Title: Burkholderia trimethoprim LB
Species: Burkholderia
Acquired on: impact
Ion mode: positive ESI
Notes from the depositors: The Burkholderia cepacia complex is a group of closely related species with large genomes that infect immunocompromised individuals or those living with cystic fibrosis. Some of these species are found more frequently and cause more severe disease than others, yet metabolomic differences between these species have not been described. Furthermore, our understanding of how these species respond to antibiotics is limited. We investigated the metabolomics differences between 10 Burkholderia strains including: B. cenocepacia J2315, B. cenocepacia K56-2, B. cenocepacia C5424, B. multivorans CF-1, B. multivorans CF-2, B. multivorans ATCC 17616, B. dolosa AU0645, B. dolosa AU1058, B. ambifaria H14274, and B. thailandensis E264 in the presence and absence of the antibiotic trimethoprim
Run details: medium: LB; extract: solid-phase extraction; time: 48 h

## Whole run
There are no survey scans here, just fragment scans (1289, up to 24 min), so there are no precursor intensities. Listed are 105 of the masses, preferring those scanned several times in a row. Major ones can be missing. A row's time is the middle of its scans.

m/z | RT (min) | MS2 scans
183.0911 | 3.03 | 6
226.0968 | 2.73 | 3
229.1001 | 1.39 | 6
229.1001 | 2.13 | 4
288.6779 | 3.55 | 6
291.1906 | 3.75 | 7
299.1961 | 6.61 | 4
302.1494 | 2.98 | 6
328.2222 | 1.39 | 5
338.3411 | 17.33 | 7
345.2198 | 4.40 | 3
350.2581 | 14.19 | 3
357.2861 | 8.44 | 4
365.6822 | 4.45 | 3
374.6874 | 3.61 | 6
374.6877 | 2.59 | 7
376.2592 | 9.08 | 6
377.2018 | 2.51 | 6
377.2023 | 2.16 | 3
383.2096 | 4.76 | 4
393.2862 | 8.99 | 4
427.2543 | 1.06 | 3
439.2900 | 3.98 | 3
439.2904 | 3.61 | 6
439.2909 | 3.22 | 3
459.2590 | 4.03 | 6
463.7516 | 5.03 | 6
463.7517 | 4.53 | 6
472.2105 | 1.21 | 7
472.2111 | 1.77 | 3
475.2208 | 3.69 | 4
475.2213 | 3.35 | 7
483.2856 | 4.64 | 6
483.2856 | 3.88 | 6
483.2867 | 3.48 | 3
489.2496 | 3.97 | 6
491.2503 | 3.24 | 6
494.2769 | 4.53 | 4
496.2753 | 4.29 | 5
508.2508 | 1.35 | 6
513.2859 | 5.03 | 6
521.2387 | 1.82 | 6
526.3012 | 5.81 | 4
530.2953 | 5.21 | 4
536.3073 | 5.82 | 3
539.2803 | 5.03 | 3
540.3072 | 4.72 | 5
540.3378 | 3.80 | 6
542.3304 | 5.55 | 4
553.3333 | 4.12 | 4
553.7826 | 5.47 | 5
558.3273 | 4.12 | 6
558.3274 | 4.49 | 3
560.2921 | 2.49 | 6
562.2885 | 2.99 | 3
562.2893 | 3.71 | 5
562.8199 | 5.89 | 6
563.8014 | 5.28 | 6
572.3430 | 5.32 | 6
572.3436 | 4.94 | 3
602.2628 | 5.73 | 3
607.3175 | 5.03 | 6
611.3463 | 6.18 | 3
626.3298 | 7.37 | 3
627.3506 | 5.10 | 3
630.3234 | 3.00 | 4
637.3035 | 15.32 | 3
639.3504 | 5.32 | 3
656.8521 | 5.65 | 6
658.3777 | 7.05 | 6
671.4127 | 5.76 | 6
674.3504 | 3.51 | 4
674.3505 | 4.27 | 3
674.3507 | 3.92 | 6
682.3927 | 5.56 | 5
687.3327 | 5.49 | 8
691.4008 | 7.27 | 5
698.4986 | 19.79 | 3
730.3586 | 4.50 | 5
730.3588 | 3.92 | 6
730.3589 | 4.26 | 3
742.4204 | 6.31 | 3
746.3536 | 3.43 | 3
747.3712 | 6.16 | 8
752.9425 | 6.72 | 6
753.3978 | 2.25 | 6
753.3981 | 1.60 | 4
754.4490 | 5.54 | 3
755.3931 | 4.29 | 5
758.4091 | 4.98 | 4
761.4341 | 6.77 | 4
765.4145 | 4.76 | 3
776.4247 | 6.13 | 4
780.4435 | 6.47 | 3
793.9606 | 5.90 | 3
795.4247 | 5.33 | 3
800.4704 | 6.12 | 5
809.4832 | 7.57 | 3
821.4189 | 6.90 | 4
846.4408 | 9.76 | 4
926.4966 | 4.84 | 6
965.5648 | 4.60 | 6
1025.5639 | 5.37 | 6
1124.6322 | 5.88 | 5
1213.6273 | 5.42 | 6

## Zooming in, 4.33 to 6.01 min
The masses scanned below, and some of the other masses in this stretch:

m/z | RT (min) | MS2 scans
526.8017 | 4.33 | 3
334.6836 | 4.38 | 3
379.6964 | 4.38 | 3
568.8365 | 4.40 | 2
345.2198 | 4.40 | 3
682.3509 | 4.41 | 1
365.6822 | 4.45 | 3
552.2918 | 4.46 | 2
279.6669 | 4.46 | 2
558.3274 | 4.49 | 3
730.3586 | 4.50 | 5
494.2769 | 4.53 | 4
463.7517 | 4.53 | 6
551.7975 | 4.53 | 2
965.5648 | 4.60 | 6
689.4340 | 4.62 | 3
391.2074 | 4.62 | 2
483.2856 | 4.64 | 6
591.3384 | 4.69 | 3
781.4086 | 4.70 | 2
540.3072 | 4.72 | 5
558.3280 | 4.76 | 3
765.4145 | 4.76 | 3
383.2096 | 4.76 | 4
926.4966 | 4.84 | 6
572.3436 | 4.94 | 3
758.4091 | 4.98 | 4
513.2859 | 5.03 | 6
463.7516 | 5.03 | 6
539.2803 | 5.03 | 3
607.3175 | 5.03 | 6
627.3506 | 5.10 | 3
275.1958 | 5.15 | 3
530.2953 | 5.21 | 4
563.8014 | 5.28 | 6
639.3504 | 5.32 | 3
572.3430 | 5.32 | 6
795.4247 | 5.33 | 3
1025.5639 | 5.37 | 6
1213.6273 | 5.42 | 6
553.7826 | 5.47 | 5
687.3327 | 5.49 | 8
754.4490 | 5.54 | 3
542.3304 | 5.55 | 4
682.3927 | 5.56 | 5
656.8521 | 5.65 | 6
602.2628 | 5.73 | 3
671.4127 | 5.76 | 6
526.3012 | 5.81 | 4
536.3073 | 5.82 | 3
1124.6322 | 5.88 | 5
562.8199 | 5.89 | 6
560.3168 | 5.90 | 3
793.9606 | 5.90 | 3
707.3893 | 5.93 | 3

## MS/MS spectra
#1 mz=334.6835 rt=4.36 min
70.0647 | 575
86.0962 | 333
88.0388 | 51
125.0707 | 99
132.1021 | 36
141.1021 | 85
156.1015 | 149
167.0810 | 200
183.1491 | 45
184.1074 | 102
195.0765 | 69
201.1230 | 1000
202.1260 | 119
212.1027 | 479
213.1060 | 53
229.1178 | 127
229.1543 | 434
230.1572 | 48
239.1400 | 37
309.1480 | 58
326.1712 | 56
Low-mass fragments fit 88.0388 C3H6NO2+, 86.0962 C5H12N+, 70.0647 C4H8N+. Often a marker: 86.0962 (leucine or isoleucine immonium), 70.0647 (proline immonium); isomers are possible.

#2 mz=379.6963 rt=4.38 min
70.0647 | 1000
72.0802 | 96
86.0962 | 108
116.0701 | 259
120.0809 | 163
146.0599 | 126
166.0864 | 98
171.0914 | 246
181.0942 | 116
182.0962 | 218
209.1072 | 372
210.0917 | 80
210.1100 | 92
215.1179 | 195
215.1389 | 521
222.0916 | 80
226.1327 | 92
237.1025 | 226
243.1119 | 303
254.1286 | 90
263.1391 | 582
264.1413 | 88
Low-mass fragments fit 171.0914 C11H11N2+, 116.0701 C5H10NO2+, 86.0962 C5H12N+, 72.0802 C4H10N+, 70.0647 C4H8N+. Often a marker: 70.0647 (proline immonium); isomers are possible.

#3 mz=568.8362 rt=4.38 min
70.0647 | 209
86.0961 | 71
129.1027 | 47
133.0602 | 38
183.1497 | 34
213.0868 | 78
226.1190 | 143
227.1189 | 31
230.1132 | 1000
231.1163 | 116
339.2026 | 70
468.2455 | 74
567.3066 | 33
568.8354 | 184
Low-mass fragments fit 86.0961 C5H12N+, 70.0647 C4H8N+. Often a marker: 70.0647 (proline immonium); isomers are possible.

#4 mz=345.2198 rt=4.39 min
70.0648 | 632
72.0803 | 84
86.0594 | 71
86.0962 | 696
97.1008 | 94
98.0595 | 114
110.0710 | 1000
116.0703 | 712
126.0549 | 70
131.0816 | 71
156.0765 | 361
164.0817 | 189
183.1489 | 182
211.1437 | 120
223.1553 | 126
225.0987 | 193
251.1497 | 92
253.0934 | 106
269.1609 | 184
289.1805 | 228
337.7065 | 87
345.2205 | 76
Low-mass fragments fit 131.0816 C5H11N2O2+, 126.0549 C6H8NO2+, 116.0703 C5H10NO2+, 110.0710 C5H8N3+, 97.1008 C7H13+, 86.0962 C5H12N+, 86.0594 C4H8NO+, 72.0803 C4H10N+, 70.0648 C4H8N+. Often a marker: 110.0710 (histidine immonium), 86.0962 (leucine or isoleucine immonium), 70.0648 (proline immonium); isomers are possible.

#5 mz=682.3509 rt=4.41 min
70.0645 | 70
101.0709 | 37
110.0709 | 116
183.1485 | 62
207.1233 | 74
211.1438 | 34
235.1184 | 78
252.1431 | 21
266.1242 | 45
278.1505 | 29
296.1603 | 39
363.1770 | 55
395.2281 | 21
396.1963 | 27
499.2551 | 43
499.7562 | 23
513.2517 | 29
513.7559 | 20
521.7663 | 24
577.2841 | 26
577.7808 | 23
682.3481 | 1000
Low-mass fragments fit 110.0709 C5H8N3+, 101.0709 C4H9N2O+, 70.0645 C4H8N+. Often a marker: 110.0709 (histidine immonium), 70.0645 (proline immonium); isomers are possible.

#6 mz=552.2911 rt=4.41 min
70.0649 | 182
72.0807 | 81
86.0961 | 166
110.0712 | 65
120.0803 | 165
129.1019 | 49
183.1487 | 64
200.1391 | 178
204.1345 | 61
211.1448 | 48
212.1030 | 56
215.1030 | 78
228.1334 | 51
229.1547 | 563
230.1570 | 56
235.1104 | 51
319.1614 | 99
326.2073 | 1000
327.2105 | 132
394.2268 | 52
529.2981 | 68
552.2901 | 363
Candidate ion formulas, none certain: C27H42N3O9+ 0.13. Low-mass fragments fit 86.0961 C5H12N+, 72.0807 C4H10N+, 70.0649 C4H8N+. Often a marker: 86.0961 (leucine or isoleucine immonium), 70.0649 (proline immonium); isomers are possible.

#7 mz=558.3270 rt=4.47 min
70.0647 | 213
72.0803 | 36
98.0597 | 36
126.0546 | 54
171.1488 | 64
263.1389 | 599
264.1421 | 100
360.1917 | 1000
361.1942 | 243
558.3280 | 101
Likely CC(C)C(N)C(=O)NC(C(=O)N1CCCC1C(=O)N1CCCC1C(=O)NC(Cc1ccccc1)C(=O)O)C(C)C or a close isomer (C29H43N5O6, [M+H]+). Confidence 0.79. Class: Polypeptides.
Peak assignments:
- 70.0647: C4H8N+
- 126.0546: C6H8NO2+
- 171.1488: C9H19N2O+
- 263.1389: C14H19N2O3+
- 360.1917: C19H26N3O4+
- 558.3280: C29H44N5O6+ precursor

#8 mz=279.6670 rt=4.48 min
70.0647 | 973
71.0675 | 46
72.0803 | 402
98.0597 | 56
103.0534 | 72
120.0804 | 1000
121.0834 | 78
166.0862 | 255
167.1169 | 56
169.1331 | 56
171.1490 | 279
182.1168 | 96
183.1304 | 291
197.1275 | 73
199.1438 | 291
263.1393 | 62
Low-mass fragments fit 72.0803 C4H10N+, 70.0647 C4H8N+. Often a marker: 70.0647 (proline immonium); isomers are possible.

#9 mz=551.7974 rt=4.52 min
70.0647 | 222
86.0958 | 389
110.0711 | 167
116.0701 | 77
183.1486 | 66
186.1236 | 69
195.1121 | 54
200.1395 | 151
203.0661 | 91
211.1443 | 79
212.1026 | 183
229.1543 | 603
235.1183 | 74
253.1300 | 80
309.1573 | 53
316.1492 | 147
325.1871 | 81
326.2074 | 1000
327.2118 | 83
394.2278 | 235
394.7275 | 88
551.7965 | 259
Low-mass fragments fit 116.0701 C5H10NO2+, 86.0958 C5H12N+, 70.0647 C4H8N+. Often a marker: 86.0958 (leucine or isoleucine immonium), 70.0647 (proline immonium); isomers are possible.

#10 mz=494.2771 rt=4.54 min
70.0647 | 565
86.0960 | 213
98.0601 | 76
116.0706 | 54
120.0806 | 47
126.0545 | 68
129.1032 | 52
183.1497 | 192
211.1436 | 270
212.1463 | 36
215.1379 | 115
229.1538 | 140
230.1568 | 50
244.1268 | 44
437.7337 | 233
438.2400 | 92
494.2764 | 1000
Low-mass fragments fit 116.0706 C5H10NO2+, 98.0601 C5H8NO+, 86.0960 C5H12N+, 70.0647 C4H8N+. Often a marker: 86.0960 (leucine or isoleucine immonium), 70.0647 (proline immonium); isomers are possible.

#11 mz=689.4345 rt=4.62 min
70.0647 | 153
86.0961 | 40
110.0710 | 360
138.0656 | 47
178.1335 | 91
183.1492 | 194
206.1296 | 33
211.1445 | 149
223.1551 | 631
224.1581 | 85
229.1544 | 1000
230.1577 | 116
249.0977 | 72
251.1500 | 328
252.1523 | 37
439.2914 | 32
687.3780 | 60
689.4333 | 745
[M+H]+ of C34H56N8O7; a weak lead is CC(C)CC(NC(=O)C1CCCN1C(=O)C(CC(C)C)NC(=O)C1CCCN1C(=O)C(CC(C)C)NC(=O)C(N)Cc1cnc[nH]1)C(=O)O or something close to it. Confidence 0.51.
Peak assignments:
- 70.0647: C4H8N+
- 86.0961: C5H12N+
- 110.0710: C5H8N3+
- 138.0656: C6H8N3O+
- 178.1335: C10H16N3+
- 183.1492: C10H19N2O+
- 211.1445: C11H19N2O2+
- 223.1551: C11H19N4O+
- 229.1544: C11H21N2O3+
- 689.4333: C34H57N8O7+ precursor
Structure candidates for C34H56N8O7 [M+H]+, most likely first:
- CC(C)CC(NC(=O)C1CCCN1C(=O)C(CC(C)C)NC(=O)C1CCCN1C(=O)C(CC(C)C)NC(=O)C(N)Cc1cnc[nH]1)C(=O)O 31%
- CC(C)CC(N)C(=O)NC(Cc1cnc[nH]1)C(=O)NC(CC(C)C)C(=O)N1CCCC1C(=O)NC(CC(C)C)C(=O)N1CCCC1C(=O)O 4%
- something else 65%

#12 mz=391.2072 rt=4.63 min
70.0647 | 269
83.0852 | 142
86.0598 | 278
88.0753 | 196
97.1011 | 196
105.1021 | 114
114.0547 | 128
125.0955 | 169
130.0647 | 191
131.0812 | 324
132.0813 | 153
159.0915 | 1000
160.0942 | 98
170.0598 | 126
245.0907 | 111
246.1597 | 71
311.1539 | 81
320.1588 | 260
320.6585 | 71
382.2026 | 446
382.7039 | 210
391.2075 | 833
Ion formula probably C17H31N2O8+. This spectrum alone may not be enough to confirm it. Confidence 0.52.
Peak assignments:
- 70.0647: C4H8N+
- 83.0852: C6H11+
- 86.0598: C4H8NO+
- 88.0753: C4H10NO+
- 97.1011: C7H13+
- 105.1021: C4H13N2O+
- 114.0547: C5H8NO2+
- 125.0955: C8H13O+
- 130.0647: C9H8N+
- 131.0812: C5H11N2O2+
- 132.0813: C9H10N+
- 159.0915: C10H11N2+
- 170.0598: C11H8NO+
- 391.2075: C17H31N2O8+ precursor

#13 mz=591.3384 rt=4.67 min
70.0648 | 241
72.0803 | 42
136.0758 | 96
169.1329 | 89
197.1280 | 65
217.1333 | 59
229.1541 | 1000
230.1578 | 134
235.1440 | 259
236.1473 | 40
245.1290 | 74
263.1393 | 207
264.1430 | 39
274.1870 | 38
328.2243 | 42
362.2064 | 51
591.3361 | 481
Low-mass fragments fit 136.0758 C8H10NO+, 70.0648 C4H8N+. Often a marker: 70.0648 (proline immonium); isomers are possible.

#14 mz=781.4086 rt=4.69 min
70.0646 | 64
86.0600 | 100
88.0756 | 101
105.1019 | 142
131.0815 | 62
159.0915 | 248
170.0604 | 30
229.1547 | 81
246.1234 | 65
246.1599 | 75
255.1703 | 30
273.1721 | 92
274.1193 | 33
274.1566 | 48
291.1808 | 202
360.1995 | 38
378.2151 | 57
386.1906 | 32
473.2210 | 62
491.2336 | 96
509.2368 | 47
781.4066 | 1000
Low-mass fragments fit 159.0915 C10H11N2+, 131.0815 C5H11N2O2+, 105.1019 C4H13N2O+, 88.0756 C4H10NO+, 86.0600 C4H8NO+, 70.0646 C4H8N+. Often a marker: 159.0915 (tryptophan immonium), 70.0646 (proline immonium); isomers are possible.

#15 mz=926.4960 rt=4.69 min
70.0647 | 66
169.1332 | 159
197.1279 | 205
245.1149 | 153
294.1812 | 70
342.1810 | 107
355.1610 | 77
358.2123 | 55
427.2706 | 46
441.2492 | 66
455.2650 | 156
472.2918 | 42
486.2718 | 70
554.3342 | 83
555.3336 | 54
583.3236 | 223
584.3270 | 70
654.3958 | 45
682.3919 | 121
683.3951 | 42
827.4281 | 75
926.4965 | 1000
Ion formula probably C45H68N9O12+. Confidence 0.70.
Peak assignments:
- 70.0647: C4H8N+
- 169.1332: C9H17N2O+
- 197.1279: C10H17N2O2+
- 245.1149: C11H13N6O+
- 294.1812: C15H24N3O3+
- 342.1810: C19H24N3O3+
- 358.2123: C20H28N3O3+
- 827.4281: C40H59N8O11+ (C5H9NO lost)
- 926.4965: C45H68N9O12+ precursor
Structure candidates for C45H67N9O12 [M+H]+, most likely first:
- CCC(C)C(NC(=O)C(Cc1ccccc1)NC(=O)C1CCCN1C(=O)C1CCCN1C(=O)C(N)C(C)C)C(=O)NC(CCC(N)=O)C(=O)N1CCCC1C(=O)NC(CCC(=O)O)C(=O)O 11%
- CC(C)CC(NC(=O)C(Cc1ccccc1)NC(=O)C1CCCN1C(=O)C1CCCN1C(=O)C(N)C(C)C)C(=O)NC(CCC(N)=O)C(=O)N1CCCC1C(=O)NC(CCC(=O)O)C(=O)O (in silico) 3%
- something else 86%

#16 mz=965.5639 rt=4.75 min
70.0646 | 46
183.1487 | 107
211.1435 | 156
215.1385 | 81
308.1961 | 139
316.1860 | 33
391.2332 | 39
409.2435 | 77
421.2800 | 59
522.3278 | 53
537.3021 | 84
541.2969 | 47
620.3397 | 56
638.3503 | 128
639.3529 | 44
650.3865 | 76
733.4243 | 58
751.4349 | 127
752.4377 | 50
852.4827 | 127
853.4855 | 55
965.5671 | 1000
[M+H]+ of C45H76N10O13; a weak lead is CCC(C)C(N)C(=O)N1CCCC1C(=O)N1CCCC1C(=O)NC(CC(C)C)C(=O)NC(C(=O)NC(CCC(N)=O)C(=O)NC(C(=O)N1CCCC1C(=O)NC(C(=O)O)C(C)C)C(C)O)C(C)O or something close to it. Confidence 0.52. Class: Polypeptides.
Peak assignments:
- 70.0646: C4H8N+
- 183.1487: C10H19N2O+
- 211.1435: C11H19N2O2+
- 215.1385: C10H19N2O3+
- 308.1961: C16H26N3O3+
- 965.5671: C45H77N10O13+ precursor

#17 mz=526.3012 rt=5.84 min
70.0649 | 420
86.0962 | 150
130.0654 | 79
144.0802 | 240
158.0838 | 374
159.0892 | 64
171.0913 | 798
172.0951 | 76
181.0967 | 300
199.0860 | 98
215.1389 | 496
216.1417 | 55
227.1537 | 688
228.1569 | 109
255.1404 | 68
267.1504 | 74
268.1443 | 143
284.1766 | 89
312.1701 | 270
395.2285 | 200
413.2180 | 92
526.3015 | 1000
Ion formula probably C28H40N5O5+. Confidence 0.66.
Peak assignments:
- 70.0649: C4H8N+
- 86.0962: C5H12N+
- 130.0654: C9H8N+
- 144.0802: C10H10N+
- 158.0838: C10H10N2+•
- 171.0913: C11H11N2+
- 181.0967: C9H13N2O2+
- 199.0860: C12H11N2O+
- 215.1389: C10H19N2O3+
- 227.1537: C15H19N2+
- 268.1443: C16H18N3O+
- 312.1701: C18H22N3O2+
- 395.2285: C19H31N4O5+
- 413.2180: C22H29N4O4+
- 526.3015: C28H40N5O5+ precursor
Structure candidates for C28H39N5O5 [M+H]+, most likely first:
- CC(C)CC1NC(C(=O)NCC(=O)N2CCCC2C(=O)NC(C(=O)O)C(C)C)Cc2c[nH]c3cccc1c23 (in silico) 11%
- something else 89%

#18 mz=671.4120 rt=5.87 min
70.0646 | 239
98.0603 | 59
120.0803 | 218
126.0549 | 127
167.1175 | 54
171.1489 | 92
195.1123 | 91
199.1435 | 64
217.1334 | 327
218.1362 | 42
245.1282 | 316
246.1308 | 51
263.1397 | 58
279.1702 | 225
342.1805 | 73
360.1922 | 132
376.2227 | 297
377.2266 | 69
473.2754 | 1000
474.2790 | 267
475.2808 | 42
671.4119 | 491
[M+H]+ of C35H54N6O7; a weak lead is CC(C)CC(NC(=O)C(Cc1ccccc1)NC(=O)C1CCCN1C(=O)C1CCCN1C(=O)C(NC(=O)C(N)C(C)C)C(C)C)C(=O)O or something close to it. Confidence 0.57. Class: Polypeptides.
Peak assignments:
- 70.0646: C4H8N+
- 98.0603: C5H8NO+
- 126.0549: C6H8NO2+
- 167.1175: C9H15N2O+
- 171.1489: C9H19N2O+
- 195.1123: C10H15N2O2+
- 199.1435: C10H19N2O2+
- 217.1334: C13H17N2O+
- 245.1282: C14H17N2O2+
- 263.1397: C14H19N2O3+
- 279.1702: C15H23N2O3+
- 342.1805: C19H24N3O3+
- 360.1922: C19H26N3O4+
- 376.2227: C20H30N3O4+
- 473.2754: C25H37N4O5+
- 671.4119: C35H55N6O7+ precursor

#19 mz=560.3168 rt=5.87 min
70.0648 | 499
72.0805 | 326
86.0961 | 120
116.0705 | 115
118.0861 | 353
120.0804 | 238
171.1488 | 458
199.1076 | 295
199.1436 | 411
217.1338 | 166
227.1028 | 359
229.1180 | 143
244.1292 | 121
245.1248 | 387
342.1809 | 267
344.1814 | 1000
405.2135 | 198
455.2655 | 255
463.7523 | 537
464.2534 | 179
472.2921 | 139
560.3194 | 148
Low-mass fragments fit 118.0861 C5H12NO2+, 116.0705 C5H10NO2+, 86.0961 C5H12N+, 72.0805 C4H10N+, 70.0648 C4H8N+. Often a marker: 70.0648 (proline immonium); isomers are possible.

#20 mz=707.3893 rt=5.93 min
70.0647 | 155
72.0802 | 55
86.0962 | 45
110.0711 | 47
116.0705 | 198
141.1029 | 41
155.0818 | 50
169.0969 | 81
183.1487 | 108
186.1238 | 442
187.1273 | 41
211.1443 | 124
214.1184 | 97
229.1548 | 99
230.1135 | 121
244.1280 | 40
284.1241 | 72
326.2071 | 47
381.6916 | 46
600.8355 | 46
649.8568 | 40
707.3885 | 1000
Low-mass fragments fit 141.1029 C7H13N2O+, 116.0705 C5H10NO2+, 86.0962 C5H12N+, 72.0802 C4H10N+, 70.0647 C4H8N+. Often a marker: 70.0647 (proline immonium); isomers are possible.

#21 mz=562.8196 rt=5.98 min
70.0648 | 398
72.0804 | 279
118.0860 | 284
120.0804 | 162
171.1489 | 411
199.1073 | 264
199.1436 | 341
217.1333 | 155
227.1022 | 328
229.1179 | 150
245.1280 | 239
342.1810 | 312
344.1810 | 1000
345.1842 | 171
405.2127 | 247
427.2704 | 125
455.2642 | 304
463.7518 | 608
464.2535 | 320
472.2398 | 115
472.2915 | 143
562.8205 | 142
Low-mass fragments fit 118.0860 C5H12NO2+, 72.0804 C4H10N+, 70.0648 C4H8N+. Often a marker: 70.0648 (proline immonium); isomers are possible.

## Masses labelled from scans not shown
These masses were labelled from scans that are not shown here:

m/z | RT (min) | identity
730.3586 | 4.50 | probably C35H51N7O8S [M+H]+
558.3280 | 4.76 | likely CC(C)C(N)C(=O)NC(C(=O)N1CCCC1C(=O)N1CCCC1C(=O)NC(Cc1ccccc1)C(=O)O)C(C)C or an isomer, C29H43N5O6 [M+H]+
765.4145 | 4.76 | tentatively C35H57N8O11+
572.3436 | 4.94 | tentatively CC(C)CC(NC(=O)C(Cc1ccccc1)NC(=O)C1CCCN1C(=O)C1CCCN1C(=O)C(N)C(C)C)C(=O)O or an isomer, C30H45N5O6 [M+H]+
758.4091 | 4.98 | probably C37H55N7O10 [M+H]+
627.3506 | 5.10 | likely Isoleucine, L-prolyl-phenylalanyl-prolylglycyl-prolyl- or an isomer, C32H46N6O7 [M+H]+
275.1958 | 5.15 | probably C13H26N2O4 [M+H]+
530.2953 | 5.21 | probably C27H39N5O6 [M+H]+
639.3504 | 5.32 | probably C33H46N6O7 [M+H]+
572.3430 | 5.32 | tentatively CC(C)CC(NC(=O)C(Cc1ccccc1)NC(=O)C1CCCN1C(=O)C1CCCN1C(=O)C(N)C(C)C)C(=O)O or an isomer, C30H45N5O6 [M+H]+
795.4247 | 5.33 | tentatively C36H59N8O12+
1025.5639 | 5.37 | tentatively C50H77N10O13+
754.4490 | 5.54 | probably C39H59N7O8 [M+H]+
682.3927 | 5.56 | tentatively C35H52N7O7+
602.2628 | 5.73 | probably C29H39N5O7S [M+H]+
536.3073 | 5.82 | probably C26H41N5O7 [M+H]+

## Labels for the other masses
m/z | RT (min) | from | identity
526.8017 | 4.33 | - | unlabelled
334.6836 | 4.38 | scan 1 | unlabelled
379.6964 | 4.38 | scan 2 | unlabelled
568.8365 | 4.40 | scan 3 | unlabelled
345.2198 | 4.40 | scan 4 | unlabelled
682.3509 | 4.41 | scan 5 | unlabelled
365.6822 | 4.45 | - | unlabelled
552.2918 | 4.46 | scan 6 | unlabelled
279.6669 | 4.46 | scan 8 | unlabelled
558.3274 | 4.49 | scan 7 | likely CC(C)C(N)C(=O)NC(C(=O)N1CCCC1C(=O)N1CCCC1C(=O)NC(Cc1ccccc1)C(=O)O)C(C)C or an isomer, C29H43N5O6 [M+H]+
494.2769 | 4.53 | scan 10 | unlabelled
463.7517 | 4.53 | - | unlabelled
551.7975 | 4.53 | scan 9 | unlabelled
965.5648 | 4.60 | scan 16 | tentatively CCC(C)C(N)C(=O)N1CCCC1C(=O)N1CCCC1C(=O)NC(CC(C)C)C(=O)NC(C(=O)NC(CCC(N)=O)C(=O)NC(C(=O)N1CCCC1C(=O)NC(C(=O)O)C(C)C)C(C)O)C(C)O or an isomer, C45H76N10O13 [M+H]+
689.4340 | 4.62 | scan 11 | tentatively CC(C)CC(NC(=O)C1CCCN1C(=O)C(CC(C)C)NC(=O)C1CCCN1C(=O)C(CC(C)C)NC(=O)C(N)Cc1cnc[nH]1)C(=O)O or an isomer, C34H56N8O7 [M+H]+
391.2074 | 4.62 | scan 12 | tentatively C17H31N2O8+
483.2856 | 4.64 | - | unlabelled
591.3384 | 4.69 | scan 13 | unlabelled
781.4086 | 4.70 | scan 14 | unlabelled
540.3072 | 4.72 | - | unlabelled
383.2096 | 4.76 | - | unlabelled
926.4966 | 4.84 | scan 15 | tentatively C45H68N9O12+
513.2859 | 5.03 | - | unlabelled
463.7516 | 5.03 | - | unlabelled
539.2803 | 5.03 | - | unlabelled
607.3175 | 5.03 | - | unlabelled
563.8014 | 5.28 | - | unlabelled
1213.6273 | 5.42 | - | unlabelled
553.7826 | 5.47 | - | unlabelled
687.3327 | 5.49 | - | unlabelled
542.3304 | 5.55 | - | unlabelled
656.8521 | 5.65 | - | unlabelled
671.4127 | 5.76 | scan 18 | tentatively CC(C)CC(NC(=O)C(Cc1ccccc1)NC(=O)C1CCCN1C(=O)C1CCCN1C(=O)C(NC(=O)C(N)C(C)C)C(C)C)C(=O)O or an isomer, C35H54N6O7 [M+H]+
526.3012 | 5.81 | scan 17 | tentatively C28H40N5O5+
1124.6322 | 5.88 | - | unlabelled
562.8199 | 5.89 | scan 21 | unlabelled
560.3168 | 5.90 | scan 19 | unlabelled
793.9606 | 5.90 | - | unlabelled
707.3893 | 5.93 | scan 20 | unlabelled